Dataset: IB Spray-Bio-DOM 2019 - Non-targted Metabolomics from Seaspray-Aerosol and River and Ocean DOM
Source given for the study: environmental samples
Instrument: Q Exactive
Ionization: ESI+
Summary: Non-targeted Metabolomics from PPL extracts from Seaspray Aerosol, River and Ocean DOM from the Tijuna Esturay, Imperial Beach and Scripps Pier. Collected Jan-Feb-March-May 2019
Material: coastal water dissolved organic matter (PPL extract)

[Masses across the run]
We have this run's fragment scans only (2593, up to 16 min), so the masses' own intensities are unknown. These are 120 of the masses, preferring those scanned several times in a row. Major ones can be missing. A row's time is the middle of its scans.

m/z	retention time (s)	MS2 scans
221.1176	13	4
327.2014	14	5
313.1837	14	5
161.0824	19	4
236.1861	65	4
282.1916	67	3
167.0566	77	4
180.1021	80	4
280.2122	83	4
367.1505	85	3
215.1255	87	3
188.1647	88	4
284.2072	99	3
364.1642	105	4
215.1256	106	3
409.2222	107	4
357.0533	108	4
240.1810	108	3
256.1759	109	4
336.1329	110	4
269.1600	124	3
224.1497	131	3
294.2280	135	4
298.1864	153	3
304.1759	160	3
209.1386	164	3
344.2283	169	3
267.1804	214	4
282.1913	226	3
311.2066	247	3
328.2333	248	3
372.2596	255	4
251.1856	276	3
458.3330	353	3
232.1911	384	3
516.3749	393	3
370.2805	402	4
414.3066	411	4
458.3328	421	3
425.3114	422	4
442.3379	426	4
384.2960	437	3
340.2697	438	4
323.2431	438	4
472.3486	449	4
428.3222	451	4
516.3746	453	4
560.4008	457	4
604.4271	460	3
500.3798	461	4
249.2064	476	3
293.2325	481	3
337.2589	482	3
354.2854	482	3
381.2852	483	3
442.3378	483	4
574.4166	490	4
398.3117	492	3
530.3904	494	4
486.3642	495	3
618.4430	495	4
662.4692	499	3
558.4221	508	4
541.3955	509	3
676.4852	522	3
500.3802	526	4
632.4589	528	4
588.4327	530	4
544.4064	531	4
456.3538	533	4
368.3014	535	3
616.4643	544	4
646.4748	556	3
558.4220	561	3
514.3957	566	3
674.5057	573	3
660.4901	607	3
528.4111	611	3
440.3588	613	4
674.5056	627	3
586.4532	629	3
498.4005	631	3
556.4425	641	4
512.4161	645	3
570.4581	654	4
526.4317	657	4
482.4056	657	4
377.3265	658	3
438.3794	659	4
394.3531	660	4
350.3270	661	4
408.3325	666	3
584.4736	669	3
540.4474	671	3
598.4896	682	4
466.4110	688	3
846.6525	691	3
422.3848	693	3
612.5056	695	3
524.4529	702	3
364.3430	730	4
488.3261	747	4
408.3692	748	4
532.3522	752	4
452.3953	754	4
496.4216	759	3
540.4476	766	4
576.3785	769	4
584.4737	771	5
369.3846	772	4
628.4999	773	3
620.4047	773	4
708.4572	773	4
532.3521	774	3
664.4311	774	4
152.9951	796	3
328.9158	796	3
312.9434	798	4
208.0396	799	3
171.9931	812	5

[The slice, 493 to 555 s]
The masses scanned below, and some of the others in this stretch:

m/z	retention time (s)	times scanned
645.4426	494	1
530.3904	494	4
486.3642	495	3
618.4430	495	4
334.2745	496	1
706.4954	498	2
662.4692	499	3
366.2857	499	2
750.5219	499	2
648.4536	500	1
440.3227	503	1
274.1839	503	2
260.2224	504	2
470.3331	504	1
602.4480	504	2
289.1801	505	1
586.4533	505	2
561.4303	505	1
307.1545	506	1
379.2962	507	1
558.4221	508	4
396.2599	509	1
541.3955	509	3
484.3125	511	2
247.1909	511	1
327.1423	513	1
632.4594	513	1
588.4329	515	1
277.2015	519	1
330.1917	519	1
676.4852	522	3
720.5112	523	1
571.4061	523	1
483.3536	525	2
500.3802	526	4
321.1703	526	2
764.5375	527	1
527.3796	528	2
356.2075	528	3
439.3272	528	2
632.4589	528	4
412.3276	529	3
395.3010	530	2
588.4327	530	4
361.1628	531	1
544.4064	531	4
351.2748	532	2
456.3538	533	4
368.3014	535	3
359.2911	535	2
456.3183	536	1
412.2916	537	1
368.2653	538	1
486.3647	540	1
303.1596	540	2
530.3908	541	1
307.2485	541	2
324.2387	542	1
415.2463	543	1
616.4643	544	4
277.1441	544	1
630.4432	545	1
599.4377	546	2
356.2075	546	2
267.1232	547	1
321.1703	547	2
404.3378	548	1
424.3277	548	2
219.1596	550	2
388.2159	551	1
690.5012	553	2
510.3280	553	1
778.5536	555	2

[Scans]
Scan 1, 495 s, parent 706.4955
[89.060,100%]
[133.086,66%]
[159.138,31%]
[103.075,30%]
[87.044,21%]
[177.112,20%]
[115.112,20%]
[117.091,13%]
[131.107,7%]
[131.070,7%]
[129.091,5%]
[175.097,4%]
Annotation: Ion formula probably C33H72NO14+.

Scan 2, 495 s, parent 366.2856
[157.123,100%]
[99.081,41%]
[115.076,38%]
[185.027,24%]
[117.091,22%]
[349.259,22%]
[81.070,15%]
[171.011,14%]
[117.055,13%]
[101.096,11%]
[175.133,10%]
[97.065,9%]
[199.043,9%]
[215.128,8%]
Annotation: Precursor loses NH3 to 349.259. Likely formula C18H36O6 ([M+NH4]+, ion C18H40NO6+).
Ranked candidates for C18H36O6 [M+NH4]+: 1,5,9,13,17,21-hexaoxacyclotetracosane, C1COCCCOCCCOCCCOCCCOCCCOC1, p=29%; CC1COC(C)COC(C)COC(C)COC(C)COC(C)CO1, p=9%; none of these, p=62%

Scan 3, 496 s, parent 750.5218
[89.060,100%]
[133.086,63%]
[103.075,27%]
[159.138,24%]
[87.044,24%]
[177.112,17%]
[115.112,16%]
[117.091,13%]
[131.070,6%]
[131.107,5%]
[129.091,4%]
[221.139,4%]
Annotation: By mass alone: 159.138 C9H19O2+, 115.112 C7H15O+, 103.075 C5H11O2+, 89.060 C4H9O2+, 87.044 C4H7O2+. Possible markers: 89.060 (polyethylene glycol unit). No confident formula. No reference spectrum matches.

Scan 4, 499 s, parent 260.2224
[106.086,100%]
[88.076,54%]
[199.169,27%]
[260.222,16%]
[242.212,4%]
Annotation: Likely N,N-bis(2-hydroxyethyl)decanamide, CCCCCCCCCC(=O)N(CCO)CCO (C14H29NO3, [M+H]+). Class: Fatty Acyls.
Ranked candidates for C14H29NO3 [M+H]+: N,N-bis(2-hydroxyethyl)decanamide, CCCCCCCCCC(=O)N(CCO)CCO, p=77%; none of these, p=23%

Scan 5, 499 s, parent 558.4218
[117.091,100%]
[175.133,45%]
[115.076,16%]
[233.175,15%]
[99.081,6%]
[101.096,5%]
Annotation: [M+NH4]+ of C27H56O10; best candidate, uncertain: PPG (9), CC(O)COC(C)COC(C)COC(C)COC(C)COC(C)COC(C)COC(C)COC(C)CO. Class: Organooxygen compounds.
Ranked candidates for C27H56O10 [M+NH4]+: PPG (9), CC(O)COC(C)COC(C)COC(C)COC(C)COC(C)COC(C)COC(C)COC(C)CO, p=67%; none of these, p=33%

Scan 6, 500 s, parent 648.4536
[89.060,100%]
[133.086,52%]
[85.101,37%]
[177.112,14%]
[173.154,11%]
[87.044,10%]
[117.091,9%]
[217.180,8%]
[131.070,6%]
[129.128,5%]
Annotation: [M+NH4]+ of C30H62O13; best candidate, uncertain: CCCCCCOCCOCCOCCOCCOCCOCCOCCOCCOCCOCCOCCOCCO. Class: Organooxygen compounds.
Ranked candidates for C30H62O13 [M+NH4]+: CCCCCCOCCOCCOCCOCCOCCOCCOCCOCCOCCOCCOCCOCCO, p=53%; CCC(C)CCOCCOCCOCCOCCOCCOCCOCCOCCOCCOCCOCCOCCO (in silico), p=3%; none of these, p=44%

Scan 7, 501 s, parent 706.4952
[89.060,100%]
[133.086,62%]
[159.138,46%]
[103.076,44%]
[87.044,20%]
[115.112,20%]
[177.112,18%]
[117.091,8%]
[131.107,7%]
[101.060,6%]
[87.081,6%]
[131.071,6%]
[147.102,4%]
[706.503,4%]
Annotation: Fragment formulas: 177.112 C8H17O4+, 159.138 C9H19O2+, 115.112 C7H15O+, 103.076 C5H11O2+, 89.060 C4H9O2+, 87.044 C4H7O2+. Ion formula probably C33H72NO14+.

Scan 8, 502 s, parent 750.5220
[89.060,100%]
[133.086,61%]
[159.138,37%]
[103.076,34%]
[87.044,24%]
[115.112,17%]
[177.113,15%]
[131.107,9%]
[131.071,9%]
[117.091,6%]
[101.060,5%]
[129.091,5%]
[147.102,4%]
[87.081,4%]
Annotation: By mass alone: 159.138 C9H19O2+, 115.112 C7H15O+, 103.076 C5H11O2+, 89.060 C4H9O2+, 87.044 C4H7O2+. Possible markers: 89.060 (polyethylene glycol unit). No confident formula. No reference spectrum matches.

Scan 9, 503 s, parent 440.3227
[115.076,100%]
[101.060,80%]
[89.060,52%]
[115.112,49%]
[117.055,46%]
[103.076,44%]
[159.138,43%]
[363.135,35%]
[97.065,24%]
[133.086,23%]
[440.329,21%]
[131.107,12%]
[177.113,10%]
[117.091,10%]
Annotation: Ion formula probably C21H46NO8+. The call may need more than this one scan.

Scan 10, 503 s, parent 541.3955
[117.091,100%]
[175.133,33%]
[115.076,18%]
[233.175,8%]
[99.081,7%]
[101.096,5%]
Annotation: Comes out with scan 5, and together they fit one molecule, C27H56O10, as [M+NH4]+ there and [M+H]+ here. [M+H]+ of C27H56O10; best candidate, uncertain: PPG (9), CC(O)COC(C)COC(C)COC(C)COC(C)COC(C)COC(C)COC(C)COC(C)CO. Class: Organooxygen compounds.
Ranked candidates for C27H56O10 [M+H]+: PPG (9), CC(O)COC(C)COC(C)COC(C)COC(C)COC(C)COC(C)COC(C)COC(C)CO, p=67%; none of these, p=33%

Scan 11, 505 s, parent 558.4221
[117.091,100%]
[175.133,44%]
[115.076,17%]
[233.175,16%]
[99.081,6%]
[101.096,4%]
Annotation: [M+NH4]+ of C27H56O10; best candidate, uncertain: PPG (9), CC(O)COC(C)COC(C)COC(C)COC(C)COC(C)COC(C)COC(C)COC(C)CO. Class: Organooxygen compounds.
Ranked candidates for C27H56O10 [M+NH4]+: PPG (9), CC(O)COC(C)COC(C)COC(C)COC(C)COC(C)COC(C)COC(C)COC(C)CO, p=67%; none of these, p=33%

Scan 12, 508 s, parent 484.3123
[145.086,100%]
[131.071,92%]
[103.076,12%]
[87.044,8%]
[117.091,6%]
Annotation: Likely formula C22H42O10 ([M+NH4]+, ion C22H46NO10+).

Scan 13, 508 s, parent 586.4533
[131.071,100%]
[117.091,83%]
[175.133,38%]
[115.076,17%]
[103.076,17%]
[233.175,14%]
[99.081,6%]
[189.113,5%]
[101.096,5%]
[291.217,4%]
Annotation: Peaks explained: 175.133 C9H19O3+, 131.071 C6H11O3+, 117.091 C6H13O2+, 115.076 C6H11O2+. Likely formula C29H60O10 ([M+NH4]+, ion C29H64NO10+). Class: Organooxygen compounds.
Ranked candidates for C29H60O10 [M+NH4]+: CCOCC(C)OCC(C)OCC(C)OCC(C)OCC(C)OCC(C)OCC(C)OCC(C)OCC(C)O, p=35%; CCOC(C)COC(C)COC(C)COC(C)COC(C)COC(C)COC(C)COC(C)COC(C)CO, p=27%; none of these, p=38%

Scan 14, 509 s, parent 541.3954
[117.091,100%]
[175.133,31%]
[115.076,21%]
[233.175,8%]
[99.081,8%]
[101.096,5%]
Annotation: Comes out with scan 5, and the two masses fit one molecule, C27H56O10, as [M+NH4]+ there and [M+H]+ here. Fragment formulas: 233.175 C12H25O4+, 175.133 C9H19O3+, 117.091 C6H13O2+, 115.076 C6H11O2+. [M+H]+ of C27H56O10; best candidate, uncertain: PPG (9), CC(O)COC(C)COC(C)COC(C)COC(C)COC(C)COC(C)COC(C)COC(C)CO. Class: Organooxygen compounds.
Ranked candidates for C27H56O10 [M+H]+: PPG (9), CC(O)COC(C)COC(C)COC(C)COC(C)COC(C)COC(C)COC(C)COC(C)CO, p=67%; none of these, p=33%

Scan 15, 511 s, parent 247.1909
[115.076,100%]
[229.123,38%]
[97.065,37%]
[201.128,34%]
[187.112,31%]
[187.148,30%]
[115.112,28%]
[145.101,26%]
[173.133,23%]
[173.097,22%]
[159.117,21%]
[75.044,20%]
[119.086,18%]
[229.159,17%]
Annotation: Likely formula C13H26O4 ([M+H]+, ion C13H27O4+). A better scan would help confirm this.

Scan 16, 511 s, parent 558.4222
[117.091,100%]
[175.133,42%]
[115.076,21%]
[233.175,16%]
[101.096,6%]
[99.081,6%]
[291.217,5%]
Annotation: Assigned ions: 233.175 C12H25O4+, 175.133 C9H19O3+, 117.091 C6H13O2+, 115.076 C6H11O2+. [M+NH4]+ of C27H56O10; best candidate, uncertain: PPG (9), CC(O)COC(C)COC(C)COC(C)COC(C)COC(C)COC(C)COC(C)COC(C)CO. Class: Organooxygen compounds.
Ranked candidates for C27H56O10 [M+NH4]+: PPG (9), CC(O)COC(C)COC(C)COC(C)COC(C)COC(C)COC(C)COC(C)COC(C)CO, p=67%; none of these, p=33%

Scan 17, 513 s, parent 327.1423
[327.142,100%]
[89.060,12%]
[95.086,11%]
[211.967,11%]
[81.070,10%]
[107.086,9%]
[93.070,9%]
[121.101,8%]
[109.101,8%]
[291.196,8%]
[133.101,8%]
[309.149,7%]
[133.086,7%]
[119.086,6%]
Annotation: Ion formula probably C14H24NaO7+. This ion alone may not settle the call.

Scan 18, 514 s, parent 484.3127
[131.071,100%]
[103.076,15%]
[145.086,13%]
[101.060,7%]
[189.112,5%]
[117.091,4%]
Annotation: Assigned product ions: 145.086 C7H13O3+, 131.071 C6H11O3+, 103.076 C5H11O2+, 101.060 C5H9O2+. Likely formula C22H42O10 ([M+NH4]+, ion C22H46NO10+).

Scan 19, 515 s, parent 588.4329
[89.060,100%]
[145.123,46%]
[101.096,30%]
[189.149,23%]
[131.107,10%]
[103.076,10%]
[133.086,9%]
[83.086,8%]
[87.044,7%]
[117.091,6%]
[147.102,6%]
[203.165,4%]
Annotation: Peaks explained: 145.123 C8H17O2+, 89.060 C4H9O2+. Likely formula C28H58O11 ([M+NH4]+, ion C28H62NO11+). Class: Organooxygen compounds.
Ranked candidates for C28H58O11 [M+NH4]+: CCCCOCCOCCOCCOCCOCCOCCOCCOCCOCCOCCOCCCC, p=22%; none of these, p=78%

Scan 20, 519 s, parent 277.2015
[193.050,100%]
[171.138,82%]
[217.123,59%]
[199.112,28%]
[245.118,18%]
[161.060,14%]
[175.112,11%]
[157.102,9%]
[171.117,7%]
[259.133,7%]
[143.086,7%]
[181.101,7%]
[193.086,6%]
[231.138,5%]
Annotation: Likely formula C14H28O5 ([M+H]+, ion C14H29O5+). Much of the strong signal is not assigned to this ion.

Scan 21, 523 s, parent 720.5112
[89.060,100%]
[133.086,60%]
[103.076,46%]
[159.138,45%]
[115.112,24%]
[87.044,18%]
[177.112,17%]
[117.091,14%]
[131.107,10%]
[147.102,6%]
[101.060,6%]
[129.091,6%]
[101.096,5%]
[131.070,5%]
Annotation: Peaks explained: 159.138 C9H19O2+, 115.112 C7H15O+, 103.076 C5H11O2+, 89.060 C4H9O2+. Likely formula C34H70O14 ([M+NH4]+, ion C34H74NO14+). Class: Organooxygen compounds.

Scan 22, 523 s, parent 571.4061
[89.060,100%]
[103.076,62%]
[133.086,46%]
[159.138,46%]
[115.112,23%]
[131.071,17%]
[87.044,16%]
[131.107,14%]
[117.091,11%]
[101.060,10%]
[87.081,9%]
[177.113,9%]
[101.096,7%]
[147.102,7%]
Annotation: Fragments: 159.138 C9H19O2+, 115.112 C7H15O+, 103.076 C5H11O2+, 89.060 C4H9O2+. Ion formula probably C28H59O11+. Class: Organooxygen compounds.

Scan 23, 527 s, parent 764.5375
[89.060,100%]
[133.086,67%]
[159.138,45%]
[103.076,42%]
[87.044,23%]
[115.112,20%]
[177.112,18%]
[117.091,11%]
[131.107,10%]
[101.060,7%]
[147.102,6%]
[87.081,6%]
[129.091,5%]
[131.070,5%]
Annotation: By mass alone: 159.138 C9H19O2+, 115.112 C7H15O+, 103.076 C5H11O2+, 89.060 C4H9O2+, 87.044 C4H7O2+. Possible markers: 89.060 (polyethylene glycol unit). No confident formula. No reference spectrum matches.

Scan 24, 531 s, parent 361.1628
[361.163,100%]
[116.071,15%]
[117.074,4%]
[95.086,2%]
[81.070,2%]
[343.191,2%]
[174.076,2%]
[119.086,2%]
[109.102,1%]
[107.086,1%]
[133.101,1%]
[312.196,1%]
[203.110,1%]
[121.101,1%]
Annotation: The ion is C18H26NaO6+. This ion alone may not settle the call.

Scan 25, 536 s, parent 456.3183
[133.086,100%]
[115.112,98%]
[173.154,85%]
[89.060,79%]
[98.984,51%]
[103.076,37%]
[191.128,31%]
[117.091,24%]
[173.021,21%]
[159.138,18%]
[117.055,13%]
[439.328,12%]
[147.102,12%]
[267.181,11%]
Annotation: By mass alone: 173.154 C10H21O2+, 117.091 C6H13O2+, 115.112 C7H15O+, 103.076 C5H11O2+, 89.060 C4H9O2+. Possible markers: 89.060 (polyethylene glycol unit). No confident formula. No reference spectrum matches.

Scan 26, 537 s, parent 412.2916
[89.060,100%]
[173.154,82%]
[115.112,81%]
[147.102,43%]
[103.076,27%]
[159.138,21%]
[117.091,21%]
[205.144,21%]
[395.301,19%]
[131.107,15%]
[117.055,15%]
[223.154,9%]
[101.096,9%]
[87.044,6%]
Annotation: Assigned product ions: 173.154 C10H21O2+, 147.102 C7H15O3+, 115.112 C7H15O+, 89.060 C4H9O2+. Ion formula probably C19H42NO8+.

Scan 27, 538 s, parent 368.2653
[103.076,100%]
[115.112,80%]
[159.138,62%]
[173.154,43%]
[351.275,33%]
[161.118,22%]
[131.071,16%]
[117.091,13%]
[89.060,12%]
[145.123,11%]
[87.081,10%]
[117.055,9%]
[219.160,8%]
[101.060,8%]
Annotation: Assigned ions: 159.138 C9H19O2+, 115.112 C7H15O+, 103.076 C5H11O2+. Likely formula C17H34O7 ([M+NH4]+, ion C17H38NO7+).

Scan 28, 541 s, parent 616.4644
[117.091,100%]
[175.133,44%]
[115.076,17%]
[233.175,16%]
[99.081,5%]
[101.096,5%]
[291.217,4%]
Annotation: Fragment formulas: 233.175 C12H25O4+, 175.133 C9H19O3+, 117.091 C6H13O2+, 115.076 C6H11O2+. PPG (10), CC(O)COC(C)COC(C)COC(C)COC(C)COC(C)COC(C)COC(C)COC(C)COC(C)CO or a close isomer (C30H62O11, [M+NH4]+). Class: Organooxygen compounds.
Ranked candidates for C30H62O11 [M+NH4]+: PPG (10), CC(O)COC(C)COC(C)COC(C)COC(C)COC(C)COC(C)COC(C)COC(C)COC(C)CO, p=48%; CC(O)COC(C)COC(C)COC(C)COC(C)COCC(C)OCC(C)OCC(C)OCC(C)OCC(C)O, p=10%; none of these, p=42%

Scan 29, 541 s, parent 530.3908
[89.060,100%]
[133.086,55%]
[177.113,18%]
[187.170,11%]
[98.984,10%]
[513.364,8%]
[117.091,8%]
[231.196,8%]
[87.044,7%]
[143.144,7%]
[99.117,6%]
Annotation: [M+NH4]+ of C25H52O10; best candidate, uncertain: CCCCCCCOCCOCCOCCOCCOCCOCCOCCOCCOCCO. Class: Organooxygen compounds.
Ranked candidates for C25H52O10 [M+NH4]+: CCCCCCCOCCOCCOCCOCCOCCOCCOCCOCCOCCO, p=62%; none of these, p=38%

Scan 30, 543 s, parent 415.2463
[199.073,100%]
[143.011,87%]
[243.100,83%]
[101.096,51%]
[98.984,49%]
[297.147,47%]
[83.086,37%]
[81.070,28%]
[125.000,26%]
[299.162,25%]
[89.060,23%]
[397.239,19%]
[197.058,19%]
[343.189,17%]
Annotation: [M+H]+ of C18H39O8P; best candidate, uncertain: bis(2-butoxyethyl) 2-(3-hydroxybutoxy)ethyl phosphate, CCCCOCCOP(=O)(OCCOCCCC)OCCOCCC(C)O. Class: Organic phosphoric acids and derivatives.
Ranked candidates for C18H39O8P [M+H]+: bis(2-butoxyethyl) 2-(3-hydroxybutoxy)ethyl phosphate, CCCCOCCOP(=O)(OCCOCCCC)OCCOCCC(C)O, p=56%; bis(2-butoxyethyl) 2-(4-hydroxybutoxy)ethyl phosphate, CCCCOCCOP(=O)(OCCOCCCC)OCCOCCCCO, p=10%; bis(2-butoxyethyl) 2-(1-hydroxybutoxy)ethyl phosphate, CCCCOCCOP(=O)(OCCOCCCC)OCCOC(O)CCC, p=5%; bis(2-butoxyethyl) 2-(2-hydroxybutoxy)ethyl phosphate, CCCCOCCOP(=O)(OCCOCCCC)OCCOCC(O)CC (in silico), p=4%; none of these, p=25%

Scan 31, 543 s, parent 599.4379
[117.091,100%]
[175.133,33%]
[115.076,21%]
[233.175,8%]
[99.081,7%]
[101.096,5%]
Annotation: Comes out with scan 28, and together they fit one molecule, C30H62O11, as [M+NH4]+ there and [M+H]+ here. [M+H]+ of C30H62O11; best candidate, uncertain: PPG (10), CC(O)COC(C)COC(C)COC(C)COC(C)COC(C)COC(C)COC(C)COC(C)COC(C)CO. Class: Organooxygen compounds.
Ranked candidates for C30H62O11 [M+H]+: PPG (10), CC(O)COC(C)COC(C)COC(C)COC(C)COC(C)COC(C)COC(C)COC(C)COC(C)CO, p=51%; CC(O)COC(C)COC(C)COC(C)COC(C)COCC(C)OCC(C)OCC(C)OCC(C)OCC(C)O, p=9%; none of these, p=40%

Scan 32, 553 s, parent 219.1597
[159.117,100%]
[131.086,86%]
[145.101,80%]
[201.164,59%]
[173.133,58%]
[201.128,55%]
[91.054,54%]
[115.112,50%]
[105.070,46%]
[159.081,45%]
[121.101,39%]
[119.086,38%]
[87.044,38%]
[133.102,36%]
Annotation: Likely formula C11H22O4 ([M+H]+, ion C11H23O4+).

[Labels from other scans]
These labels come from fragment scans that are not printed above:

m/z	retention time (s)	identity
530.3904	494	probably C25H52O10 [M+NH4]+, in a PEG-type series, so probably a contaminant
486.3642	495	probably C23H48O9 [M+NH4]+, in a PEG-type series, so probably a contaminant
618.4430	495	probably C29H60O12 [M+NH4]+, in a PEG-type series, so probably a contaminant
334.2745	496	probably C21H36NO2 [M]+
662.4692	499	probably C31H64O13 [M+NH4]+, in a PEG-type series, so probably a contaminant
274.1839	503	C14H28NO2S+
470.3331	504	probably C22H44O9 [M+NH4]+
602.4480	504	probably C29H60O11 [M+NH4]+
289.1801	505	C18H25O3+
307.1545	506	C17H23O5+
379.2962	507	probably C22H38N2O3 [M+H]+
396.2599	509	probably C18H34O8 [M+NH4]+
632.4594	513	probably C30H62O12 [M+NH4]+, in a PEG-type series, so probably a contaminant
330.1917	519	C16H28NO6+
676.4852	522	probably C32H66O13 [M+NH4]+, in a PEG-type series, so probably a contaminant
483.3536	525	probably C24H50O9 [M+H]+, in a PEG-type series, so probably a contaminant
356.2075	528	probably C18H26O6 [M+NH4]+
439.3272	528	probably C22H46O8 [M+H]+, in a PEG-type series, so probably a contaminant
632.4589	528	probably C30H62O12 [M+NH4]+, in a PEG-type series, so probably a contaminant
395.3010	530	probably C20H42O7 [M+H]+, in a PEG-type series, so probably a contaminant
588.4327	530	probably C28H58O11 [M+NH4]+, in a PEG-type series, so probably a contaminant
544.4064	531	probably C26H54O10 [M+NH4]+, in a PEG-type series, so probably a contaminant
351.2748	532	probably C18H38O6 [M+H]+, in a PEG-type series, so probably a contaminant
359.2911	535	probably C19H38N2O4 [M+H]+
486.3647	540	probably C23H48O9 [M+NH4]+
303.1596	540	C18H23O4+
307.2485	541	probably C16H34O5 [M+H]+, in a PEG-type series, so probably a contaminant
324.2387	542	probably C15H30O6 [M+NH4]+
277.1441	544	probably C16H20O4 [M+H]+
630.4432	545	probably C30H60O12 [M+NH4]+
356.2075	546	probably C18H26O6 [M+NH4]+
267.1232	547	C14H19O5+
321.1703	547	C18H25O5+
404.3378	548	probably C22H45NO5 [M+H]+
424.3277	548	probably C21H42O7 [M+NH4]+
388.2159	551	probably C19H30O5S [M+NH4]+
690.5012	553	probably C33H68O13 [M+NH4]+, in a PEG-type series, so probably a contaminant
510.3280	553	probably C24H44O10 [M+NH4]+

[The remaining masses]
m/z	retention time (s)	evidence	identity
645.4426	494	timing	probably [M+H]+ of the molecule that gives 662.4692 (C31H64O13), in a PEG-type series, so probably a contaminant
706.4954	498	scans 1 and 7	tentatively C33H72NO14+, in a PEG-type series, so probably a contaminant
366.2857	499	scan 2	probably C18H36O6 [M+NH4]+
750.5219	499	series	probably a PEG-type polymer or detergent, in a series with steps of C2H4O
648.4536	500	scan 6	tentatively CCCCCCOCCOCCOCCOCCOCCOCCOCCOCCOCCOCCOCCOCCO, C30H62O13 [M+NH4]+, usually a lab contaminant
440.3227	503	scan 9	tentatively C21H46NO8+
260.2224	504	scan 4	likely N,N-bis(2-hydroxyethyl)decanamide, C14H29NO3 [M+H]+, usually a lab contaminant
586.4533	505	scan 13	probably C29H60O10 [M+NH4]+
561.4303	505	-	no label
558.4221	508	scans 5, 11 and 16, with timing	probably [M+NH4]+ of the molecule that gives 541.3955 (tentatively PPG (9)), usually a lab contaminant
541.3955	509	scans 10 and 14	tentatively PPG (9), C27H56O10 [M+H]+, usually a lab contaminant
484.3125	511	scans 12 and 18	probably C22H42O10 [M+NH4]+
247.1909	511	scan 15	probably C13H26O4 [M+H]+
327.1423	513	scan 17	tentatively C14H24NaO7+
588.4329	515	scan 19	probably C28H58O11 [M+NH4]+, in a PEG-type series, so probably a contaminant
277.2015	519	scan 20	probably C14H28O5 [M+H]+ (the spectrum may be mixed)
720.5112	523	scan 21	probably C34H70O14 [M+NH4]+, in a PEG-type series, so probably a contaminant
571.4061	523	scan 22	tentatively C28H59O11+, in a PEG-type series, so probably a contaminant
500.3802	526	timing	probably [M+NH4]+ of the molecule that gives 483.3536 (C24H50O9), in a PEG-type series, so probably a contaminant
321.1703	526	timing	probably [M+H-H2O]+ of the molecule that gives 356.2075 (C18H26O6)
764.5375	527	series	probably a PEG-type polymer or detergent, in a series with steps of C2H4O
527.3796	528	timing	probably [M+H]+ of the molecule that gives 544.4064 (C26H54O10), in a PEG-type series, so probably a contaminant
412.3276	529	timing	probably [M+NH4]+ of the molecule that gives 395.3010 (C20H42O7), in a PEG-type series, so probably a contaminant
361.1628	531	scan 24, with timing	probably [M+Na]+ of the molecule that gives 356.2075 (C18H26O6)
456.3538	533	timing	probably [M+NH4]+ of the molecule that gives 439.3272 (C22H46O8), in a PEG-type series, so probably a contaminant
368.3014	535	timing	probably [M+NH4]+ of the molecule that gives 351.2748 (C18H38O6), in a PEG-type series, so probably a contaminant
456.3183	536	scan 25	no label
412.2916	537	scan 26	tentatively C19H42NO8+
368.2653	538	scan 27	probably C17H34O7 [M+NH4]+
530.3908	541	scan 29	tentatively CCCCCCCOCCOCCOCCOCCOCCOCCOCCOCCOCCO, C25H52O10 [M+NH4]+, usually a lab contaminant
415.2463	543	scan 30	tentatively bis(2-butoxyethyl) 2-(3-hydroxybutoxy)ethyl phosphate, C18H39O8P [M+H]+, usually a lab contaminant
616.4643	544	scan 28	PPG (10) or an isomer, C30H62O11 [M+NH4]+, usually a lab contaminant
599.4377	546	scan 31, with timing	probably [M+H]+ of the molecule that gives 616.4643 (PPG (10) or an isomer), usually a lab contaminant
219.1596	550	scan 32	probably C11H22O4 [M+H]+
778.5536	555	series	probably a PEG-type polymer or detergent, in a series with steps of C2H4O

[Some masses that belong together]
- At 499 s, 2 masses probably come from one molecule, C31H64O13, in a PEG-type series, so probably a contaminant: 662.4692 [M+NH4]+ and 645.4426 [M+H]+.
- At 509 s, 2 masses probably come from one molecule, tentatively PPG (9) (C27H56O10), usually a lab contaminant: 541.3955 [M+H]+ and 558.4221 [M+NH4]+.
- At 525 s, 2 masses probably come from one molecule, C24H50O9, in a PEG-type series, so probably a contaminant: 483.3536 [M+H]+ and 500.3802 [M+NH4]+.
- At 528 s, 3 masses probably come from one molecule, C18H26O6: 356.2075 [M+NH4]+, 361.1628 [M+Na]+ and 321.1703 [M+H-H2O]+.
- At 528 s, 2 masses probably come from one molecule, C22H46O8, in a PEG-type series, so probably a contaminant: 439.3272 [M+H]+ and 456.3538 [M+NH4]+.
- At 530 s, 2 masses probably come from one molecule, C20H42O7, in a PEG-type series, so probably a contaminant: 395.3010 [M+H]+ and 412.3276 [M+NH4]+.
- At 531 s, 2 masses probably come from one molecule, C26H54O10, in a PEG-type series, so probably a contaminant: 544.4064 [M+NH4]+ and 527.3796 [M+H]+.
- At 532 s, 2 masses probably come from one molecule, C18H38O6, in a PEG-type series, so probably a contaminant: 351.2748 [M+H]+ and 368.3014 [M+NH4]+.
- At 544 s, 2 masses probably come from one molecule, PPG (10) or an isomer (C30H62O11), usually a lab contaminant: 616.4643 [M+NH4]+ and 599.4377 [M+H]+.